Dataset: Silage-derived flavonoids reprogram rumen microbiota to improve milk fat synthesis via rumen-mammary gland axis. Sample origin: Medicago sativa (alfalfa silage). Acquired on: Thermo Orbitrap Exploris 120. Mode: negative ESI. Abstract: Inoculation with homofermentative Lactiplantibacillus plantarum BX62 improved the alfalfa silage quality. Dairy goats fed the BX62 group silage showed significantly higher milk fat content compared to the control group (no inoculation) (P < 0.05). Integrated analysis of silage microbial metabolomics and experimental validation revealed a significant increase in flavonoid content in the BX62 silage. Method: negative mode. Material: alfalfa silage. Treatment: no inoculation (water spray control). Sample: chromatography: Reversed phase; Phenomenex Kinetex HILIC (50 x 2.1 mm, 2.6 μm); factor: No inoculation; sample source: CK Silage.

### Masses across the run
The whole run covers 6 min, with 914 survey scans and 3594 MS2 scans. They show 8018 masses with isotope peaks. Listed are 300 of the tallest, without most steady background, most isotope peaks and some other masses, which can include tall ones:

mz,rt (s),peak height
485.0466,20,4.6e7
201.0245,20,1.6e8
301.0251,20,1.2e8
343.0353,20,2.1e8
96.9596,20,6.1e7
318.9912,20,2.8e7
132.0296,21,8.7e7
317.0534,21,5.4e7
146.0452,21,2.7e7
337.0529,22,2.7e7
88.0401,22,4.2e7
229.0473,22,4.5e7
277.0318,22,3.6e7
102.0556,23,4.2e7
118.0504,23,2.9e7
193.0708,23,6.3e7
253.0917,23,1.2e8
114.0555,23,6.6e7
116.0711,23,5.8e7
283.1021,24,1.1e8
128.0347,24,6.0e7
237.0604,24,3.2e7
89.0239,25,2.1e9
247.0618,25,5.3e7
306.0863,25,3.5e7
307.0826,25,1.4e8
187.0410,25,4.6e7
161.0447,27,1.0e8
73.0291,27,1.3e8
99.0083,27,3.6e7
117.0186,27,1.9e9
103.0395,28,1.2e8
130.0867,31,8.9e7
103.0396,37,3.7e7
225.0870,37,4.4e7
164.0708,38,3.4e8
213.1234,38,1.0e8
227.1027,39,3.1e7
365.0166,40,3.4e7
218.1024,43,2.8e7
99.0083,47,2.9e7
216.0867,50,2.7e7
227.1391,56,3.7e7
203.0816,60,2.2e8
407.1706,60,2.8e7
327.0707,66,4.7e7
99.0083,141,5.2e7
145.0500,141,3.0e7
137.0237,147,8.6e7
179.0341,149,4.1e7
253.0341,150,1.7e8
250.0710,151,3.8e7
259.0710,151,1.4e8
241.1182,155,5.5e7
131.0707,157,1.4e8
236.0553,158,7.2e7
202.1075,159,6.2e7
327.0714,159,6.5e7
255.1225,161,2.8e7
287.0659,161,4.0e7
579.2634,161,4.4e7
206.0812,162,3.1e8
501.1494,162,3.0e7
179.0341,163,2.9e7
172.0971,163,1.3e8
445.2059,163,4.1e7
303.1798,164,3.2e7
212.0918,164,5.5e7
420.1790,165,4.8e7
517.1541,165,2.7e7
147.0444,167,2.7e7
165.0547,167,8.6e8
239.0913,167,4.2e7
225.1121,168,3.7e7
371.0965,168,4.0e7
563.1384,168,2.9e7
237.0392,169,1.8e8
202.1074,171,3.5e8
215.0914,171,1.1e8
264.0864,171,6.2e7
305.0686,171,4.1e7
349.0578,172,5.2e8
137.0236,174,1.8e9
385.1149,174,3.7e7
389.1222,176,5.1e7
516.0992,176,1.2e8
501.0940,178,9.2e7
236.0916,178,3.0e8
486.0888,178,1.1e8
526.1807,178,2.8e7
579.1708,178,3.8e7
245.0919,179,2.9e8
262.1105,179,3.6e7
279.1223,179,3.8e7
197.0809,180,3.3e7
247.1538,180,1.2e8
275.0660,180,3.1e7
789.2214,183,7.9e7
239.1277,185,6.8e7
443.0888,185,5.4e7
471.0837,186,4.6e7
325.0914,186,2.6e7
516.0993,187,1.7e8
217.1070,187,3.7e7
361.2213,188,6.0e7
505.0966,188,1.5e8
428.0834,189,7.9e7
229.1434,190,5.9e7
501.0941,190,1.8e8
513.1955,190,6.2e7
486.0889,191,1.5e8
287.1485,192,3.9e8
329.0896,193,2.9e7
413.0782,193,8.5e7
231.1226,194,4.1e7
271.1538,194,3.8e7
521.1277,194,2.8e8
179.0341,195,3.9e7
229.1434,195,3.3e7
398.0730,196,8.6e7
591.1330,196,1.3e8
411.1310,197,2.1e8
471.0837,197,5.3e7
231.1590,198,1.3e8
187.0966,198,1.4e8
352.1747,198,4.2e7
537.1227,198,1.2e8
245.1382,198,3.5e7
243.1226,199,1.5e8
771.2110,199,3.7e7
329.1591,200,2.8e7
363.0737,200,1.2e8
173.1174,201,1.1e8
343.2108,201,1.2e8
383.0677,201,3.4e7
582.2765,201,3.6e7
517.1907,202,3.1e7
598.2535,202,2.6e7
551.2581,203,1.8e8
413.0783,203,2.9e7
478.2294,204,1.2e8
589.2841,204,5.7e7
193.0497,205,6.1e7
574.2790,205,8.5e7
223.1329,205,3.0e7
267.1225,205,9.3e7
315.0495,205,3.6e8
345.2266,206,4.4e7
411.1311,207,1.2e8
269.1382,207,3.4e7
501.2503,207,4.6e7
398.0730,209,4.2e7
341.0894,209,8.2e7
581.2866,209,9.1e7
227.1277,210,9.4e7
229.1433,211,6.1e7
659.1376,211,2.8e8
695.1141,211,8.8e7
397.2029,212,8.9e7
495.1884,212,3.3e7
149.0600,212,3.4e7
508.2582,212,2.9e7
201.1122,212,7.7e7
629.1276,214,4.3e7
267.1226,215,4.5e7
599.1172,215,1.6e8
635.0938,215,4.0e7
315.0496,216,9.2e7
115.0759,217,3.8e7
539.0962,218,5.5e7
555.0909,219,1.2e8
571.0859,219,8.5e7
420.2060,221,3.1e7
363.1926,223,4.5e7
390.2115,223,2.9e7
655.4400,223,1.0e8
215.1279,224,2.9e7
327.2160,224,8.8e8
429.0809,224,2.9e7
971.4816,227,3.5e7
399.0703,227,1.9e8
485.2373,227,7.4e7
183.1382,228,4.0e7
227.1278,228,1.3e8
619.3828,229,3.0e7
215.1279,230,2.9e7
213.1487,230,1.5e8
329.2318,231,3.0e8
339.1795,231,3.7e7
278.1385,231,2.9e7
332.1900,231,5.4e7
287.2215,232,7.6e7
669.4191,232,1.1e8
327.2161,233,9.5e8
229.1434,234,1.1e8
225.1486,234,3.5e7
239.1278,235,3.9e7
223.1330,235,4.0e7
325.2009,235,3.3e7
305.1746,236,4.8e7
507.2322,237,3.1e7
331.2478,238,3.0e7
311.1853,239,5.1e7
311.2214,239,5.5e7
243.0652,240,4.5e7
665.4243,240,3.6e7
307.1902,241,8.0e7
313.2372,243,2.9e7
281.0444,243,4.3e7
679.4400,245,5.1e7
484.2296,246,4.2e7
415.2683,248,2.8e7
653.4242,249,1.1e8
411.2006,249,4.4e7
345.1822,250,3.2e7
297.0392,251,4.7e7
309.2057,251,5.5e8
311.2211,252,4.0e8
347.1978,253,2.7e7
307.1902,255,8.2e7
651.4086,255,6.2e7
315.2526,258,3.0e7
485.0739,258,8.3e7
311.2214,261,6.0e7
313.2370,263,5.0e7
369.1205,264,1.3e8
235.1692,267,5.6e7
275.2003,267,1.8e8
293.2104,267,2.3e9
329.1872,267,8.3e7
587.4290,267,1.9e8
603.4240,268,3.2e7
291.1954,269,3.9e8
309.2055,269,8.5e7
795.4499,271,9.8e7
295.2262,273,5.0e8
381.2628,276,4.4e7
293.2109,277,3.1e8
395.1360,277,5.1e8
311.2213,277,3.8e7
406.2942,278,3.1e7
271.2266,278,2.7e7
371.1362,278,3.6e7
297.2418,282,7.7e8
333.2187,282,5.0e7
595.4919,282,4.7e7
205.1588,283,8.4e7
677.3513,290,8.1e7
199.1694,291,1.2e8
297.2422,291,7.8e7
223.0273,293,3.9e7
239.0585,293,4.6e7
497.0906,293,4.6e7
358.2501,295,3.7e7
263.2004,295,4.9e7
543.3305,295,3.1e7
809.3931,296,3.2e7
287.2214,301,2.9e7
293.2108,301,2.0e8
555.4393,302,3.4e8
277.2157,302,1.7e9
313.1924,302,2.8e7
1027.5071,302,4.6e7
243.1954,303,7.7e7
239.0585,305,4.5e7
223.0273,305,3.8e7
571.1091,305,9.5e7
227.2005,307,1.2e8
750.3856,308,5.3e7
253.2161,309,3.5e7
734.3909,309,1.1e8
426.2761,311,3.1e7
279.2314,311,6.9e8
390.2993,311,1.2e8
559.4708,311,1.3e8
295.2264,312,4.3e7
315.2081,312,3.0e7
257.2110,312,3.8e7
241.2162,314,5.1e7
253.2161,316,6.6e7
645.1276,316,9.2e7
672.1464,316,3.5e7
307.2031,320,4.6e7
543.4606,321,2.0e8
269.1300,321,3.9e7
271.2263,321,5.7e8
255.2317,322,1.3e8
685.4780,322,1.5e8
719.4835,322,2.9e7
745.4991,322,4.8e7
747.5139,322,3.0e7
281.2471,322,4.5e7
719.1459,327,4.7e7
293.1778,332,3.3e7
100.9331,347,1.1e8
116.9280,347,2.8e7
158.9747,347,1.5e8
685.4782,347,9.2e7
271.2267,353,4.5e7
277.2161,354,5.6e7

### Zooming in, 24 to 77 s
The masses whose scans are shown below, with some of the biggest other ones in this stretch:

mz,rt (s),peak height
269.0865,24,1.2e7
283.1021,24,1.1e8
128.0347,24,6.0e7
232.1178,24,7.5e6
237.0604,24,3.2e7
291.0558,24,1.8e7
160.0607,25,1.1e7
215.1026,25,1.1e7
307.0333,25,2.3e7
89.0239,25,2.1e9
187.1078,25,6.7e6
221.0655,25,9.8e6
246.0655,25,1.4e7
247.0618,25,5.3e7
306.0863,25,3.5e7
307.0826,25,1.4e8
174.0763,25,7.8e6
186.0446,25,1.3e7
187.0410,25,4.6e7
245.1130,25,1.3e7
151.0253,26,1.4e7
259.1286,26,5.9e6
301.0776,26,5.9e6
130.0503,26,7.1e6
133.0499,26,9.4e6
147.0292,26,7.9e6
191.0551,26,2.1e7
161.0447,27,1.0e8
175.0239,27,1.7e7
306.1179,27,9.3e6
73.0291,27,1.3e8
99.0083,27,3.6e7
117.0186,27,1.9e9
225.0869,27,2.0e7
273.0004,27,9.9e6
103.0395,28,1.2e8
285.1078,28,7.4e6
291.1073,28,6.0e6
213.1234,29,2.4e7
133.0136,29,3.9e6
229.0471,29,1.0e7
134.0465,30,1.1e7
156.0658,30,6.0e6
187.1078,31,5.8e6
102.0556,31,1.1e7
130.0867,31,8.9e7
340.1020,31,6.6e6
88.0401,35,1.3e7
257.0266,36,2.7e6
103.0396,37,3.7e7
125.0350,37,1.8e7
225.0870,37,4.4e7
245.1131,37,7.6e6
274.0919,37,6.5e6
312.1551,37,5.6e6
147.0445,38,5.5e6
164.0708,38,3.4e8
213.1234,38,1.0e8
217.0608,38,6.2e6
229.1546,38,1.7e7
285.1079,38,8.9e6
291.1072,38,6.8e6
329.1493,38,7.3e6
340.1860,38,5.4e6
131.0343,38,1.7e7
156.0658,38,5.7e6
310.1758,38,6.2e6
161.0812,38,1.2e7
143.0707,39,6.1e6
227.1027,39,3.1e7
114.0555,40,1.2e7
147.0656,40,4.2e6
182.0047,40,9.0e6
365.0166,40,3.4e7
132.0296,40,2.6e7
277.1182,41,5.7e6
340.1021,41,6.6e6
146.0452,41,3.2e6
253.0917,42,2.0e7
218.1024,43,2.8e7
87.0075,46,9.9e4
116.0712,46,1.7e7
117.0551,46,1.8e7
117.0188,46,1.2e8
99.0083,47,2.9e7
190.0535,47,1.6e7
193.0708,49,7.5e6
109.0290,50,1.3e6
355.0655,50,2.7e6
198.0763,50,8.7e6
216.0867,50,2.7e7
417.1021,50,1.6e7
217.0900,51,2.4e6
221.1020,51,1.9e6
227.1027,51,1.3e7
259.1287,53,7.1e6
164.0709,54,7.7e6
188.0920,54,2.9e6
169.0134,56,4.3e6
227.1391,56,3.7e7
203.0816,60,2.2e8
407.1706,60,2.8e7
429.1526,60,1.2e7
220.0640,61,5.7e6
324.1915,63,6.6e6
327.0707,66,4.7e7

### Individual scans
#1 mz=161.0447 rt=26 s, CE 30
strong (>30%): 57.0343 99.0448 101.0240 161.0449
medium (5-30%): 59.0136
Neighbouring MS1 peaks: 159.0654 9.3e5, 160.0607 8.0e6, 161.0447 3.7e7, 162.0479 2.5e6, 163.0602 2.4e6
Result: C6H10O5, seen as [M-H]-. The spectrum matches Meglutol, CC(O)(CC(=O)O)CC(=O)O (MSI level 2).
Assigned peaks: 57.0343 C3H5O- (C3H4O4 lost); 59.0136 C2H3O2- acetate or sugar cross-ring ion; 99.0448 C5H7O2- (CH2O3 lost); 101.0240 C4H5O3- (*C(C)(O)CC(=O)O); 161.0449 precursor

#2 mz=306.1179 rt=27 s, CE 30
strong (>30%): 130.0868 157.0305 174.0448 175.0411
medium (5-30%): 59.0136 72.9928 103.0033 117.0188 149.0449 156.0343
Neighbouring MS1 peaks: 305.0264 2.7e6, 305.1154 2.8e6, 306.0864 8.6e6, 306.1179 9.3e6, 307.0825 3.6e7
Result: C12H20NO8-; most likely C12H21NO8 as [M-H]-. No structure assigned.

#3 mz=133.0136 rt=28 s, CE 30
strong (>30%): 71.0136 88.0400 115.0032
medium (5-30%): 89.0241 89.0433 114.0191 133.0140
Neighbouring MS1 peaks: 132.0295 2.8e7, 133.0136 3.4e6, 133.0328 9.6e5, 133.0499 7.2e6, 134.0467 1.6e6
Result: Composition C4H5O5-; not identified further. Confidence 1.00. The spectrum may be mixed.
Assigned peaks: 71.0136 C3H3O2- (CH2O3 lost); 89.0241 C3H5O3- (CO2 lost); 115.0032 C4H3O4- (H2O lost); 133.0140 precursor

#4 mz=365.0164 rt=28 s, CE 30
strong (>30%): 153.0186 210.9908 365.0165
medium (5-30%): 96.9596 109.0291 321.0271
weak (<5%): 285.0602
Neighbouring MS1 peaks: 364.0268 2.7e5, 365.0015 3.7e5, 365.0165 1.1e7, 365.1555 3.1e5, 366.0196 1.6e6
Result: Composition C12H13O11S-; not identified further. Confidence 1.00.
Assigned peaks: 96.9596 HO4S-; 109.0291 C6H5O2-; 153.0186 C7H5O4-; 210.9908 C5H7O7S- (C7H6O4 lost); 285.0602 C12H13O8- (SO3 lost); 321.0271 C11H13O9S- (CO2 lost); 365.0165 precursor

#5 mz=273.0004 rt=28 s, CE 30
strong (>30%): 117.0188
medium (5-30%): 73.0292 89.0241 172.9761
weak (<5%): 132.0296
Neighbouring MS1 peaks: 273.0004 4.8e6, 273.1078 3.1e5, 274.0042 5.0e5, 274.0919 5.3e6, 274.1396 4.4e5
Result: Ranked ion formulas (unconfirmed): C6H10O10P-, score 0.77; C9H9N2O4S2-, score 0.20. Top candidate: [M-H]- of C6H11O10P. Under C6H10O10P-: assigned ions: 117.0188 C4H5O4-, 89.0241 C3H5O3-, 73.0292 C3H5O2-. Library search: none.

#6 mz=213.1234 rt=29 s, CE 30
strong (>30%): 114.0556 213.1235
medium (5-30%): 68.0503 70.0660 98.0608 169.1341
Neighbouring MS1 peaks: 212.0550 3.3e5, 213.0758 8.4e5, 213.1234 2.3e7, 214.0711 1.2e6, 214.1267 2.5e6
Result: Composition C10H17N2O3-; not identified further. Confidence 1.00.
Assigned peaks: 68.0503 C4H6N- (C6H11NO3 lost); 70.0660 C4H8N- (C6H9NO3 lost); 98.0608 C5H8NO- (C5H9NO2 lost); 114.0556 C5H8NO2- (C5H9NO lost); 169.1341 C9H17N2O- (CO2 lost); 213.1235 precursor

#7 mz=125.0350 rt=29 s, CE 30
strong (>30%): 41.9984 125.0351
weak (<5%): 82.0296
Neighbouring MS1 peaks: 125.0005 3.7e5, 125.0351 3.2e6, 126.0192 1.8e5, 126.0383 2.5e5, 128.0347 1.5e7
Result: C5H5N2O2-; most likely C5H6N2O2 as [M-H]-. No structure assigned. Confidence 0.98.
Assigned peaks: 41.9984 CNO- (C4H5NO lost); 82.0296 C4H4NO- (HNCO lost); 125.0351 precursor
Chance of each structure for C5H6N2O2 [M-H]-: Thymine, Cc1cnc(O)nc1O 30%; 6-methyl-1H-pyrimidine-2,4-dione, Cc1cc(=O)[nH]c(=O)[nH]1 12%; 4-ethenyl-5-hydroxy-1,3-dihydroimidazol-2-one, C=Cc1[nH]c(=O)[nH]c1O 7%; other 51%

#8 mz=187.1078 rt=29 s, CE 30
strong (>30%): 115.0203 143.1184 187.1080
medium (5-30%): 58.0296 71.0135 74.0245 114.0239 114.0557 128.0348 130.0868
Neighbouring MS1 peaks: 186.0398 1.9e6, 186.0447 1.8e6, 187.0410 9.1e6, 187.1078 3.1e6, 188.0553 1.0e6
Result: C8H15N2O3-; most likely C8H16N2O3 as [M-H]-. No structure assigned. The spectrum may be mixed.

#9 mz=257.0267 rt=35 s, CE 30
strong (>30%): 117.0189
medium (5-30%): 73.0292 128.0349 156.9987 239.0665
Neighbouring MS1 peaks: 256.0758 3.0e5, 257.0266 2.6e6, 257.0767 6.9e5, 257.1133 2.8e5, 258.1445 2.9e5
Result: Low-mass fragments fit 117.0189 C4H5O4-, 73.0292 C3H5O2-. No confident formula. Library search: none.

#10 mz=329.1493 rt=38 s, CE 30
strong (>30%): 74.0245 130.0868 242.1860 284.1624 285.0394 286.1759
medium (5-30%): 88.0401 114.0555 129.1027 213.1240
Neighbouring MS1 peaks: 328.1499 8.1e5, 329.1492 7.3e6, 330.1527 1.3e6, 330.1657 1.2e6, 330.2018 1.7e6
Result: Composition C18H21N2O4-; not identified further. Another ion of the same compound would help confirm this. Confidence 0.96.
Assigned peaks: 74.0245 C2H4NO2-; 88.0401 C3H6NO2-; 114.0555 C5H8NO2-; 129.1027 C6H13N2O-; 130.0868 C6H12NO2- (C12H9NO2 lost); 213.1240 C10H17N2O3- (C8H4O lost)

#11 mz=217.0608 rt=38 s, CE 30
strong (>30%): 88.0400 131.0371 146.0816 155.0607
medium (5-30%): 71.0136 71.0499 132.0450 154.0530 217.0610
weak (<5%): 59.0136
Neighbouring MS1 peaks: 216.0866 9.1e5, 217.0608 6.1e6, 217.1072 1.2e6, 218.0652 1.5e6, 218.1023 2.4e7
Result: C11H9N2O3-; most likely C11H10N2O3 as [M-H]-. No structure assigned.

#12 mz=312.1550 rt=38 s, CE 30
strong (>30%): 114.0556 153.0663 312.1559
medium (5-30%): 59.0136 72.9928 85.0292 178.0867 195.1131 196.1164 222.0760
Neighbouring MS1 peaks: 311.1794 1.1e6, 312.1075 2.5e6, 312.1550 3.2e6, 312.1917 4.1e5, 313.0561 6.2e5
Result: [M-H]- of C14H23N3O5; a weak lead is Thr-Pro-Pro, CC(O)C(N)C(=O)N1CCCC1C(=O)N1CCCC1C(=O)O or something close to it. Confidence 0.51.
Assigned peaks: 59.0136 C2H3O2-; 72.9928 C2HO3-; 85.0292 C4H5O2-; 114.0556 C5H8NO2- (C9H14N2O3 lost); 153.0663 C7H9N2O2- (C7H13NO3 lost); 178.0867 C10H12NO2- (C4H10N2O3 lost); 195.1131 C10H15N2O2- (C4H7NO3 lost); 222.0760 C11H12NO4- (C3H10N2O lost); 312.1559 precursor

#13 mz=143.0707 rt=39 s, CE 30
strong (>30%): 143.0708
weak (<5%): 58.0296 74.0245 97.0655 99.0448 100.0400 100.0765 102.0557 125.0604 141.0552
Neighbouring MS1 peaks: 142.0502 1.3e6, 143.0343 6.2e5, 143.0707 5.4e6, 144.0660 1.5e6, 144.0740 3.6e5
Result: Composition C7H11O3-; not identified further.

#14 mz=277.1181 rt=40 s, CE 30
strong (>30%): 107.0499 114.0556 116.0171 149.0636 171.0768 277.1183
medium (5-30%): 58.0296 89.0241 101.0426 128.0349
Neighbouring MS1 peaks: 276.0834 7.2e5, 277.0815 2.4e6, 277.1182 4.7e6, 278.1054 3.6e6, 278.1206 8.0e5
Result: Low-mass fragments fit 171.0768 C7H11N2O3-, 128.0349 C5H6NO3-, 114.0556 C5H8NO2-, 107.0499 C7H7O-, 89.0241 C3H5O3-, 58.0296 C2H4NO-. Possible markers: 89.0241 (lactate). No confident formula. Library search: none.

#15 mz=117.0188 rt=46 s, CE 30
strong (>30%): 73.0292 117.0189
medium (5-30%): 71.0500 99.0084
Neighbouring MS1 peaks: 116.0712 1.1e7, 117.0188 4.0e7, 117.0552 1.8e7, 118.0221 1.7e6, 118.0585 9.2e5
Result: Composition C4H5O4-; not identified further. Confidence 1.00.
Assigned peaks: 73.0292 C3H5O2- (CO2 lost); 99.0084 C4H3O3- (H2O lost); 117.0189 precursor

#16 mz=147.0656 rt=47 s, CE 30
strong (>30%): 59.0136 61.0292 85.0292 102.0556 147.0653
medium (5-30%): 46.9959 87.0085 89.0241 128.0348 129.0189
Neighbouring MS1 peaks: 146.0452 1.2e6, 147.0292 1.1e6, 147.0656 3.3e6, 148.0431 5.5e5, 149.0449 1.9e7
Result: Composition C6H11O4-; not identified further. Confidence 1.00.
Assigned peaks: 59.0136 C2H3O2- (C4H8O2 lost); 61.0292 C2H5O2- (C4H6O2 lost); 85.0292 C4H5O2- (C2H6O2 lost); 87.0085 C3H3O3- (C3H8O lost); 89.0241 C3H5O3- (C3H6O lost); 147.0653 precursor

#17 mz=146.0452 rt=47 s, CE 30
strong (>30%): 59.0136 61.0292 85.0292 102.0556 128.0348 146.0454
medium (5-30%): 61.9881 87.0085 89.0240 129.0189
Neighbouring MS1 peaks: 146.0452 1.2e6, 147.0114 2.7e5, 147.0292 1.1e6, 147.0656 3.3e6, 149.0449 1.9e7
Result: Composition C5H8NO4-; not identified further. May be an in-source fragment. Confidence 1.00.
Assigned peaks: 59.0136 C2H3O2- (C3H5NO2 lost); 61.0292 C2H5O2- (C3H3NO2 lost); 85.0292 C4H5O2- (CH3NO2 lost); 87.0085 C3H3O3- (C2H5NO lost); 89.0240 C3H5O3- (C2H3NO lost); 102.0556 C4H8NO2- (CO2 lost); 128.0348 C5H6NO3- (H2O lost); 129.0189 C5H5O4- (NH3 lost); 146.0454 precursor

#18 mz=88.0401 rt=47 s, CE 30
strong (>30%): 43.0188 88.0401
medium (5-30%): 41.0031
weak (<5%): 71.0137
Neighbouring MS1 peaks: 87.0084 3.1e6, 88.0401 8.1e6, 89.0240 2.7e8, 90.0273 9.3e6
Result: Composition C3H6NO2-; not identified further. May be an in-source fragment. Confidence 1.00.
Assigned peaks: 41.0031 C2HO- (CH5NO lost); 43.0188 C2H3O- (CH3NO lost); 71.0137 C3H3O2- (NH3 lost); 88.0401 precursor

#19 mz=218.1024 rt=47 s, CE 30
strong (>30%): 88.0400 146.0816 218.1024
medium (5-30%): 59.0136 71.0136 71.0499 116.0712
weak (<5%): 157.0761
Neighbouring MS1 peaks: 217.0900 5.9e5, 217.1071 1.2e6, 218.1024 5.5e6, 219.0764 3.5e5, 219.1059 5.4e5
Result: [M-H]-, C9H17NO5, CC(C)(CO)C(O)C(=O)NCCC(=O)O, pantothenic acid [level 2].
Assigned peaks: 59.0136 C2H3O2- acetate or sugar cross-ring ion; 71.0136 C3H3O2- (C6H13NO3 lost); 71.0499 C4H7O- (*C(C)(C)CO); 88.0400 C3H6NO2- (C6H10O3 lost); 116.0712 C5H10NO2- (C4H6O3 lost); 146.0816 C6H12NO3- (*NC(=O)C(O)C(C)(C)CO); 218.1024 precursor

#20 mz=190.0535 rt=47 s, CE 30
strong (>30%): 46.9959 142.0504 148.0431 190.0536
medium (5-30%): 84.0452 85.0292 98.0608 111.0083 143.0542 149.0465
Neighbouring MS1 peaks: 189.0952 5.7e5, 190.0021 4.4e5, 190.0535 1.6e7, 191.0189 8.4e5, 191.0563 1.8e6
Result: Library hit: N-acetyl-dl-methionine; C7H13NO3S; [M-H]-; CSCCC(NC(C)=O)C(=O)O.
Assigned peaks: 46.9959 CH3S- (C6H9NO3 lost); 84.0452 C4H6NO- (C3H6O2S lost); 98.0608 C5H8NO- (C2H4O2S lost); 142.0504 C6H8NO3- (CH4S lost); 148.0431 C5H10NO2S- (C2H2O lost); 190.0536 precursor

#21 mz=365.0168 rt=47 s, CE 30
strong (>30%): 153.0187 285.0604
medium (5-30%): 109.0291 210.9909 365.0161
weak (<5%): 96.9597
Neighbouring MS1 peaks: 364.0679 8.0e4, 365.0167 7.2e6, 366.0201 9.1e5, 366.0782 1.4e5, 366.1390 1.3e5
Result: Composition C12H13O11S-; not identified further. Confidence 1.00.
Assigned peaks: 96.9597 HO4S-; 109.0291 C6H5O2-; 153.0187 C7H5O4-; 210.9909 C5H7O7S- (C7H6O4 lost); 285.0604 C12H13O8- (SO3 lost); 365.0161 precursor

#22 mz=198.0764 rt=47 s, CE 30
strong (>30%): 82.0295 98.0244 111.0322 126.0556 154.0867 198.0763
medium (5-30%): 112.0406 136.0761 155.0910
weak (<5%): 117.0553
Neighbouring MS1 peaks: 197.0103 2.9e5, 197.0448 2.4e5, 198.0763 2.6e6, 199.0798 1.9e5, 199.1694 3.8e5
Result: Composition C9H12NO4-; not identified further. Confidence 0.99.
Assigned peaks: 82.0295 C4H4NO- (C5H8O3 lost); 98.0244 C4H4NO2- (C5H8O2 lost); 111.0322 C5H5NO2-•; 112.0406 C5H6NO2- (C4H6O2 lost); 117.0553 C5H9O3- (C4H3NO lost); 126.0556 C6H8NO2- (C3H4O2 lost); 136.0761 C8H10NO- (CH2O3 lost); 154.0867 C8H12NO2- (CO2 lost); 198.0763 precursor

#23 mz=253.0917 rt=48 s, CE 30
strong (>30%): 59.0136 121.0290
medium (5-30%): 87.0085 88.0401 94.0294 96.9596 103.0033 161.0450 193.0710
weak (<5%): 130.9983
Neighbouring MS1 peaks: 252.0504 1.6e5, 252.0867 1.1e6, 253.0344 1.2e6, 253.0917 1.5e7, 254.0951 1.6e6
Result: Composition C9H17O8-; not identified further. Confidence 1.00.
Assigned peaks: 59.0136 C2H3O2- (C7H14O6 lost); 87.0085 C3H3O3- (C6H14O5 lost); 103.0033 C3H3O4- (C6H14O4 lost); 121.0290 C7H5O2-; 130.9983 C4H3O5-; 161.0450 C6H9O5- (C3H8O3 lost); 193.0710 C7H13O6- (C2H4O2 lost)
Chance of each structure for C7H14O6 [M+CH3COO]-: Methyl beta-galactoside, COC1OC(CO)C(O)C(O)C1O 6%; Quebrachitol, COC1C(O)C(O)C(O)C(O)C1O 5%; other 89%

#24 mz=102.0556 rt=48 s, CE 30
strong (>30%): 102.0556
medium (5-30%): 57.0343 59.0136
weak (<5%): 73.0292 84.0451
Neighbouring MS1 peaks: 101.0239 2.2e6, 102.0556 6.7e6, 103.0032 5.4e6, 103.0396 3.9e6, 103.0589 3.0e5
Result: Composition C4H8NO2-; not identified further. Confidence 1.00.
Assigned peaks: 57.0343 C3H5O- (CH3NO lost); 59.0136 C2H3O2- (C2H5N lost); 73.0292 C3H5O2- (CH3N lost); 84.0451 C4H6NO- (H2O lost); 102.0556 precursor

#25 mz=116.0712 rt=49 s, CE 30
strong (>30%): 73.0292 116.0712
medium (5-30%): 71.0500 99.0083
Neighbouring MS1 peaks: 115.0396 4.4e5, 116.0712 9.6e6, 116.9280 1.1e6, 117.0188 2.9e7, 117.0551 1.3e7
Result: Composition C5H10NO2-; not identified further. May be an in-source fragment. Confidence 0.99.
Assigned peaks: 71.0500 C4H7O- (CH3NO lost); 73.0292 C3H5O2- (C2H5N lost); 116.0712 precursor

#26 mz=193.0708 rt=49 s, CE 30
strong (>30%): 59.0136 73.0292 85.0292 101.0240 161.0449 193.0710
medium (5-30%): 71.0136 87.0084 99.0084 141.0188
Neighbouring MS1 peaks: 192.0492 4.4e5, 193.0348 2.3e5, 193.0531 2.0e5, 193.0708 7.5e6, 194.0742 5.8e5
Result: Level 3: C7H14O6 | [M-H]- | Quebrachitol or isomer | COC1C(O)C(O)C(O)C(O)C1O.
Assigned peaks: 59.0136 C2H3O2- (C5H10O4 lost); 71.0136 C3H3O2- (C4H10O4 lost); 73.0292 C3H5O2- (C4H8O4 lost); 85.0292 C4H5O2- (C3H8O4 lost); 87.0084 C3H3O3- (C4H10O3 lost); 99.0084 C4H3O3-; 101.0240 C4H5O3- (C3H8O3 lost); 141.0188 C6H5O4-; 161.0449 C6H9O5- (CH4O lost); 193.0710 precursor

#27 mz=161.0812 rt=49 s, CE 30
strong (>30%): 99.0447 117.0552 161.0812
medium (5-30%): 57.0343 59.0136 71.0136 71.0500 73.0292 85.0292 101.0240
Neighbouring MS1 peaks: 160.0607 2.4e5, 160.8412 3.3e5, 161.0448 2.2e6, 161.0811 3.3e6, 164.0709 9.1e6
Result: Composition C7H13O4-; not identified further. Confidence 0.98.
Assigned peaks: 57.0343 C3H5O- (C4H8O3 lost); 59.0136 C2H3O2- (C5H10O2 lost); 71.0136 C3H3O2- (C4H10O2 lost); 71.0500 C4H7O- (C3H6O3 lost); 73.0292 C3H5O2- (C4H8O2 lost); 85.0292 C4H5O2- (C3H8O2 lost); 99.0447 C5H7O2- (C2H6O2 lost); 101.0240 C4H5O3- (C3H8O lost); 117.0552 C5H9O3- (C2H4O lost); 161.0812 precursor

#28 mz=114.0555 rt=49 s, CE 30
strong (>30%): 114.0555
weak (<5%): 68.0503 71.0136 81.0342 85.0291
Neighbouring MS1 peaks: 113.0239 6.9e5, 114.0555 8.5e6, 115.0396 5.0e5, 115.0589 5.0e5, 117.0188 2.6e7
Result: Composition C5H8NO2-; not identified further. Confidence 1.00.
Assigned peaks: 68.0503 C4H6N- (CH2O2 lost); 71.0136 C3H3O2- (C2H5N lost); 85.0291 C4H5O2- (CH3N lost); 114.0555 precursor

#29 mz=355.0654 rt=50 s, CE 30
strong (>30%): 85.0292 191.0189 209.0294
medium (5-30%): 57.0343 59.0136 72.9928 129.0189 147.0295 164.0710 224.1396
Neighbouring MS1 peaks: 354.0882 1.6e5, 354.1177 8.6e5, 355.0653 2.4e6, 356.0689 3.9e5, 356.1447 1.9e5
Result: Level 3: C15H16O10 | [M-H]- | Coumaroyl + C6H9O8 or isomer | O=C(C=Cc1ccc(O)cc1)OC(C(=O)O)C(O)C(O)C(O)C(=O)O.
Assigned peaks: 59.0136 C2H3O2-; 85.0292 C4H5O2-; 129.0189 C5H5O4-; 147.0295 C5H7O5-; 191.0189 C6H7O7- (C9H8O3 lost); 209.0294 C6H9O8- (C9H6O2 lost)

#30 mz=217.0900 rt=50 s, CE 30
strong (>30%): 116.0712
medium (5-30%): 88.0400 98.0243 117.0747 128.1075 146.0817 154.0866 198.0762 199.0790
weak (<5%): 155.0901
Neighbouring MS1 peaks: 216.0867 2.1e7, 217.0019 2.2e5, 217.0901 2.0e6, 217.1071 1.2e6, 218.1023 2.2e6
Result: [M-H]- of C9H15NO5; best candidate, uncertain: 2-(3-carboxypropanoylamino)-3-methylbutanoic acid, CC(C)C(NC(=O)CCC(=O)O)C(=O)O. The selected precursor is its M+1 isotope peak. Confidence 0.61.

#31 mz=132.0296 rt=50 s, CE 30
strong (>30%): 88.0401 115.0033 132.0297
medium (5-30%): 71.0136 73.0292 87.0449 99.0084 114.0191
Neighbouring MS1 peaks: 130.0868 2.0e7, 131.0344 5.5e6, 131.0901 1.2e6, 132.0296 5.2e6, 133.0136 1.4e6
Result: Composition C4H6NO4-; not identified further. Confidence 1.00.
Assigned peaks: 71.0136 C3H3O2- (CH3NO2 lost); 73.0292 C3H5O2- (CHNO2 lost); 88.0401 C3H6NO2- (CO2 lost); 114.0191 C4H4NO3- (H2O lost); 115.0033 C4H3O4- (NH3 lost); 132.0297 precursor

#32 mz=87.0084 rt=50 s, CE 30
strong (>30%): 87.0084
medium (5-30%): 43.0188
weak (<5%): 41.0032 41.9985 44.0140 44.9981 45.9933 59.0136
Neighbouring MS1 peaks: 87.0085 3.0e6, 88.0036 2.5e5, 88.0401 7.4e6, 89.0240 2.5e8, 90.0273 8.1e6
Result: Composition C3H3O3-; not identified further. Confidence 1.00.
Assigned peaks: 41.0032 C2HO- (CH2O2 lost); 43.0188 C2H3O- (CO2 lost); 44.9981 CHO2- (C2H2O lost); 59.0136 C2H3O2- (CO lost); 87.0084 precursor

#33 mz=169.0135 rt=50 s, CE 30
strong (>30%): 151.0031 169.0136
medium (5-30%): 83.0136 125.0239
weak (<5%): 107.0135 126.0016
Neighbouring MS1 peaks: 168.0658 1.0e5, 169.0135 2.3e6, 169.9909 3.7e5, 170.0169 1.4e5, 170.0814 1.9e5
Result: C7H5O5-; most likely C7H6O5 as [M-H]-. No structure assigned. Confidence 0.99. Likely class: Benzene and substituted derivatives.
Assigned peaks: 83.0136 C4H3O2- (C3H2O3 lost); 125.0239 C6H5O3- (CO2 lost); 169.0136 precursor
Chance of each structure for C7H6O5 [M-H]-: Phloroglucinol carboxylic acid, O=C(O)c1c(O)cc(O)cc1O 47%; 7-oxabicyclo[4.2.0]octa-1(6),2,4-triene-4,5,8,8-tetrol, Oc1ccc2c(c1O)OC2(O)O 12%; 2,3,6-trihydroxybenzoic acid, O=C(O)c1c(O)ccc(O)c1O 9%; 1,3-benzodioxole-2,2,5-triol, Oc1ccc2c(c1)OC(O)(O)O2 3%; other 29%

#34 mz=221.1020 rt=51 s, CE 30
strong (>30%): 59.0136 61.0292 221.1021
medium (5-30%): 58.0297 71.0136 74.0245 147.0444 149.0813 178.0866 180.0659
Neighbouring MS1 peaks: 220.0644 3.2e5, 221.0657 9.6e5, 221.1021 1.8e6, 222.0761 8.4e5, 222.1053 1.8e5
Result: Composition C9H17O6-; not identified further. Confidence 1.00.
Assigned peaks: 59.0136 C2H3O2- (C7H14O4 lost); 61.0292 C2H5O2- (C7H12O4 lost); 71.0136 C3H3O2- (C6H14O4 lost); 149.0813 C6H13O4- (C3H4O2 lost); 221.1021 precursor

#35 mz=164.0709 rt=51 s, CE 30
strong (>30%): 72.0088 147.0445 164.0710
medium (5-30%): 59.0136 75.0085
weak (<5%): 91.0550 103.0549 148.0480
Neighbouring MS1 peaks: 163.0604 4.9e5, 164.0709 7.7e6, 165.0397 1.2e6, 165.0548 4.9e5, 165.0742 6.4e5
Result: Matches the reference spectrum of Phenylalanine. Formula C9H11NO2, ion [M-H]-, structure NC(Cc1ccccc1)C(=O)O.
Assigned peaks: 72.0088 C2H2NO2- (C7H8 lost); 91.0550 C7H7- (*Cc1ccccc1); 147.0445 C9H7O2- (NH3 lost); 164.0710 precursor

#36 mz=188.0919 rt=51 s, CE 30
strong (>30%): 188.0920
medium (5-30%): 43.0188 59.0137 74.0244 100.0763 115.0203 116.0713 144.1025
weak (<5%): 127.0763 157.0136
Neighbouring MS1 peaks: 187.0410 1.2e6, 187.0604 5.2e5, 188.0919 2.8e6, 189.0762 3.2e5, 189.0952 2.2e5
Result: Composition C8H14NO4-; not identified further. Confidence 1.00.
Assigned peaks: 43.0188 C2H3O- (C6H11NO3 lost); 59.0137 C2H3O2- (C6H11NO2 lost); 74.0244 C2H4NO2- (C6H10O2 lost); 100.0763 C5H10NO- (C3H4O3 lost); 116.0713 C5H10NO2- (C3H4O2 lost); 127.0763 C7H11O2- (CH3NO2 lost); 144.1025 C7H14NO2- (CO2 lost); 188.0920 precursor

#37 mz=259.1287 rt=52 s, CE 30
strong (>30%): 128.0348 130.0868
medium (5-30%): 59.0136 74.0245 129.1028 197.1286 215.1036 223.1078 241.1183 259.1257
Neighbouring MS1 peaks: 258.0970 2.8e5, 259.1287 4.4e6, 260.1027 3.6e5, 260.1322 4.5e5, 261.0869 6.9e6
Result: Composition C11H19N2O5-; not identified further. Confidence 1.00.
Assigned peaks: 59.0136 C2H3O2-; 74.0245 C2H4NO2- (C9H15NO3 lost); 128.0348 C5H6NO3- (C6H13NO2 lost); 129.1028 C6H13N2O- (C5H6O4 lost); 130.0868 C6H12NO2- (C5H7NO3 lost); 197.1286 C10H17N2O2- (CH2O3 lost); 215.1036 C9H15N2O4- (C2H4O lost); 223.1078 C11H15N2O3- (2 H2O lost); 241.1183 C11H17N2O4- (H2O lost)

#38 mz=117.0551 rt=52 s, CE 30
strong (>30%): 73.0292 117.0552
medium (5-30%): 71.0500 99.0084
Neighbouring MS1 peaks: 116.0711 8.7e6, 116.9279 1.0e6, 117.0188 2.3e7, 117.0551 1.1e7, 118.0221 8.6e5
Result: Composition C5H9O3-; not identified further. Confidence 1.00.
Assigned peaks: 71.0500 C4H7O- (CH2O2 lost); 73.0292 C3H5O2- (C2H4O lost); 117.0552 precursor

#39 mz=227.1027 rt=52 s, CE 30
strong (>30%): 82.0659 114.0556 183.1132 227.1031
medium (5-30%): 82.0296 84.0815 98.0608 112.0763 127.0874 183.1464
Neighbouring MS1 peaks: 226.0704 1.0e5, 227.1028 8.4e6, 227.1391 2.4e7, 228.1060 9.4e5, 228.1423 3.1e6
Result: C10H15N2O4-; most likely C10H16N2O4 as [M-H]-. No structure assigned. Confidence 0.99.
Assigned peaks: 82.0296 C4H4NO- (C6H11NO3 lost); 82.0659 C5H8N- (C5H7NO4 lost); 84.0815 C5H10N- (C5H5NO4 lost); 98.0608 C5H8NO- (C5H7NO3 lost); 112.0763 C6H10NO- (C4H5NO3 lost); 114.0556 C5H8NO2- (C5H7NO2 lost); 127.0874 C6H11N2O- (C4H4O3 lost); 183.1132 C9H15N2O2- (CO2 lost); 227.1031 precursor

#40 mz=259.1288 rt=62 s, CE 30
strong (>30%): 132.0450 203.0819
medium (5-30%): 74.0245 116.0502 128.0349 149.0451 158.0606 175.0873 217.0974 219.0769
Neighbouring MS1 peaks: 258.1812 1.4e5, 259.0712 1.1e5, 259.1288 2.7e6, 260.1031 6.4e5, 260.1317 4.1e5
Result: Tentative composition C11H19N2O5-. Confidence 0.62.
Assigned peaks: 74.0245 C2H4NO2- (C9H15NO3 lost); 116.0502 C8H6N-; 128.0349 C5H6NO3- (C6H13NO2 lost); 132.0450 C8H6NO-; 149.0451 C5H9O5- (C6H10N2 lost); 158.0606 C10H8NO-; 175.0873 C10H11N2O-

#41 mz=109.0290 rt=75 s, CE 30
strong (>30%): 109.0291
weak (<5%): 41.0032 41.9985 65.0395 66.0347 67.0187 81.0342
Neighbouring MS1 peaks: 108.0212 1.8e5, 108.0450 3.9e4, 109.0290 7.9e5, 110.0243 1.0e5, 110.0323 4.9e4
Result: Composition C6H5O2-; not identified further. Confidence 1.00.
Assigned peaks: 41.0032 C2HO- (C4H4O lost); 65.0395 C5H5- (CO2 lost); 67.0187 C4H3O- (C2H2O lost); 81.0342 C5H5O- (CO lost); 109.0291 precursor

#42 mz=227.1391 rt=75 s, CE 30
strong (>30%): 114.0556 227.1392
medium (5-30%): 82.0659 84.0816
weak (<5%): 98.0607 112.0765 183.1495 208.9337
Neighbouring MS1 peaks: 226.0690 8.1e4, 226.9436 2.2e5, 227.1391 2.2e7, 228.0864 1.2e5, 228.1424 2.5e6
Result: Likely Leucylproline, CC(C)CC(N)C(=O)N1CCCC1C(=O)O or a close isomer (C11H20N2O3, [M-H]-). Confidence 0.74. Likely class: Carboxylic acids and derivatives.
Assigned peaks: 82.0659 C5H8N- (C6H11NO3 lost); 84.0816 C5H10N- (C6H9NO3 lost); 98.0607 C5H8NO- (C6H11NO2 lost); 112.0765 C6H10NO- (C5H9NO2 lost); 114.0556 C5H8NO2- (C6H11NO lost); 183.1495 C10H19N2O- (CO2 lost); 227.1392 precursor

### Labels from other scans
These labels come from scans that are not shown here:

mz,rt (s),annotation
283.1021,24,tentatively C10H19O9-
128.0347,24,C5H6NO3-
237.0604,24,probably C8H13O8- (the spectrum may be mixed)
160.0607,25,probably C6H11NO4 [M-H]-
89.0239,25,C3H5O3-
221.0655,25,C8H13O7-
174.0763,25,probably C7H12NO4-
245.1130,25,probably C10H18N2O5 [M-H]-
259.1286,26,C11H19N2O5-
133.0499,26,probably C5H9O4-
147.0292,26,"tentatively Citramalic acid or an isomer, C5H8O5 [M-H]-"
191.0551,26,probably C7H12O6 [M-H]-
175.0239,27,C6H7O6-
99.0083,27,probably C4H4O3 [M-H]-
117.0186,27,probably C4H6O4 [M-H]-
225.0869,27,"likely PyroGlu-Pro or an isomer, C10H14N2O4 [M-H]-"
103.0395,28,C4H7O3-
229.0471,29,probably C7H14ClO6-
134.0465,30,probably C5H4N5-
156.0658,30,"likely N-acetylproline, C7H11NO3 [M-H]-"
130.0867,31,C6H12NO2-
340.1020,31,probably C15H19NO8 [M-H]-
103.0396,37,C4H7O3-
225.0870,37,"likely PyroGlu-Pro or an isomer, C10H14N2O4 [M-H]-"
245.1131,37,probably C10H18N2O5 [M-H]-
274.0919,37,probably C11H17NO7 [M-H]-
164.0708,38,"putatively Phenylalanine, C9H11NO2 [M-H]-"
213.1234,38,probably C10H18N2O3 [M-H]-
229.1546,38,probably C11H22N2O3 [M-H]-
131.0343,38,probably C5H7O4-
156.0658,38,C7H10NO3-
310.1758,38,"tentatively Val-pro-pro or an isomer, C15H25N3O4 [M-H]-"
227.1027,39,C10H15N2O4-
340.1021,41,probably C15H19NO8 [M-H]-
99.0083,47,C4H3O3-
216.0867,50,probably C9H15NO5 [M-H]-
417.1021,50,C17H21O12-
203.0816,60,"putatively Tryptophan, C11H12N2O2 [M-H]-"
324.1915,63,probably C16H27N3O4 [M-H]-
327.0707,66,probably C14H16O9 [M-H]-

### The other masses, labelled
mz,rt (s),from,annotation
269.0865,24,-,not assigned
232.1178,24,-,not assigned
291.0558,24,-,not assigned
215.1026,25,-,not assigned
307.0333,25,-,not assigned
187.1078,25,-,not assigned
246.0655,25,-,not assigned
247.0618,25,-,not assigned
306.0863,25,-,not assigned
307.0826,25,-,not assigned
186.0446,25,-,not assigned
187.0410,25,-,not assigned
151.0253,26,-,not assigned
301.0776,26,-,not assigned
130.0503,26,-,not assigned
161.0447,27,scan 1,"putatively Meglutol, C6H10O5 [M-H]-"
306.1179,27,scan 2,probably C12H21NO8 [M-H]-
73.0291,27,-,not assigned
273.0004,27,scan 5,not assigned
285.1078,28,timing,probably [M+CH3COO]- of the molecule that gives 225.0869 (likely PyroGlu-Pro or an isomer)
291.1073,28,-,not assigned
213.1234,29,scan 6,C10H17N2O3-
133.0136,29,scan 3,C4H5O5- (the spectrum may be mixed)
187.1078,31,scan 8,probably C8H16N2O3 [M-H]- (the spectrum may be mixed)
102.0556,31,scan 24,C4H8NO2-
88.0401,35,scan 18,C3H6NO2-
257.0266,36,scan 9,not assigned
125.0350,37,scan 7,probably C5H6N2O2 [M-H]-
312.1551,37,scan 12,"tentatively Thr-Pro-Pro or an isomer, C14H23N3O5 [M-H]-"
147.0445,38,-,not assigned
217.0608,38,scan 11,probably C11H10N2O3 [M-H]-
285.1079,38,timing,probably [M+CH3COO]- of the molecule that gives 225.0870 (likely PyroGlu-Pro or an isomer)
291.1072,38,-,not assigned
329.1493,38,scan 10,probably C18H21N2O4-
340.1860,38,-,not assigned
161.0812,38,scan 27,C7H13O4-
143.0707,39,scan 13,probably C7H11O3-
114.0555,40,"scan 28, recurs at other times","C5H8NO2- (perhaps background, or a peak's tail)"
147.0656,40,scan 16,C6H11O4-
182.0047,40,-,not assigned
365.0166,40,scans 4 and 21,C12H13O11S-
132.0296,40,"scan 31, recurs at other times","C4H6NO4- (perhaps background, or a peak's tail)"
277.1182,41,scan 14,not assigned
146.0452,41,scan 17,C5H8NO4-
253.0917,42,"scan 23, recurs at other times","C9H17O8- (perhaps background, or a peak's tail)"
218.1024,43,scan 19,"putatively pantothenic acid, C9H17NO5 [M-H]-"
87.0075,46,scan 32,C3H3O3-
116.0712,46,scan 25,C5H10NO2-
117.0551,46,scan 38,C5H9O3-
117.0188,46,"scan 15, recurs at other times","C4H5O4- (perhaps background, or a peak's tail)"
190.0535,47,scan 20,"putatively N-acetyl-dl-methionine, C7H13NO3S [M-H]-"
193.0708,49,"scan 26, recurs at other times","tentatively Quebrachitol or an isomer, C7H14O6 [M-H]- (perhaps background, or a peak's tail)"
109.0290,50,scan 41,C6H5O2-
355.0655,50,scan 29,"tentatively Coumaroyl + C6H9O8 or an isomer, C15H16O10 [M-H]-"
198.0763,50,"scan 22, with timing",probably [M-H-H2O]- of the molecule that gives 216.0867 (C9H15NO5)
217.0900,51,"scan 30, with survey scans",probably an isotope peak of 216.0867
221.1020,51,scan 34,C9H17O6-
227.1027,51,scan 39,probably C10H16N2O4 [M-H]-
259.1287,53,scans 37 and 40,C11H19N2O5-
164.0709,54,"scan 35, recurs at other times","putatively Phenylalanine, C9H11NO2 [M-H]- (perhaps background, or a peak's tail)"
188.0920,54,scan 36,C8H14NO4-
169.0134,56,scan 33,probably C7H6O5 [M-H]-
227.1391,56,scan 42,"likely Leucylproline or an isomer, C11H20N2O3 [M-H]-"
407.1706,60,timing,probably [2M-H]- of the molecule that gives 203.0816 (putatively Tryptophan)
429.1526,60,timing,probably [2M+Na-2H]- of the molecule that gives 203.0816 (putatively Tryptophan)
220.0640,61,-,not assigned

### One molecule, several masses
- At 27 s, 2 masses probably come from one molecule, likely PyroGlu-Pro or an isomer (C10H14N2O4): 225.0869 [M-H]- and 285.1078 [M+CH3COO]-.
- At 37 s, 2 masses probably come from one molecule, likely PyroGlu-Pro or an isomer (C10H14N2O4): 225.0870 [M-H]- and 285.1079 [M+CH3COO]-.
- At 50 s, 2 masses probably come from one molecule, C9H15NO5: 216.0867 [M-H]- and 198.0763 [M-H-H2O]-.
- At 60 s, 3 masses probably come from one molecule, putatively Tryptophan (C11H12N2O2): 203.0816 [M-H]-, 407.1706 [2M-H]- and 429.1526 [2M+Na-2H]-.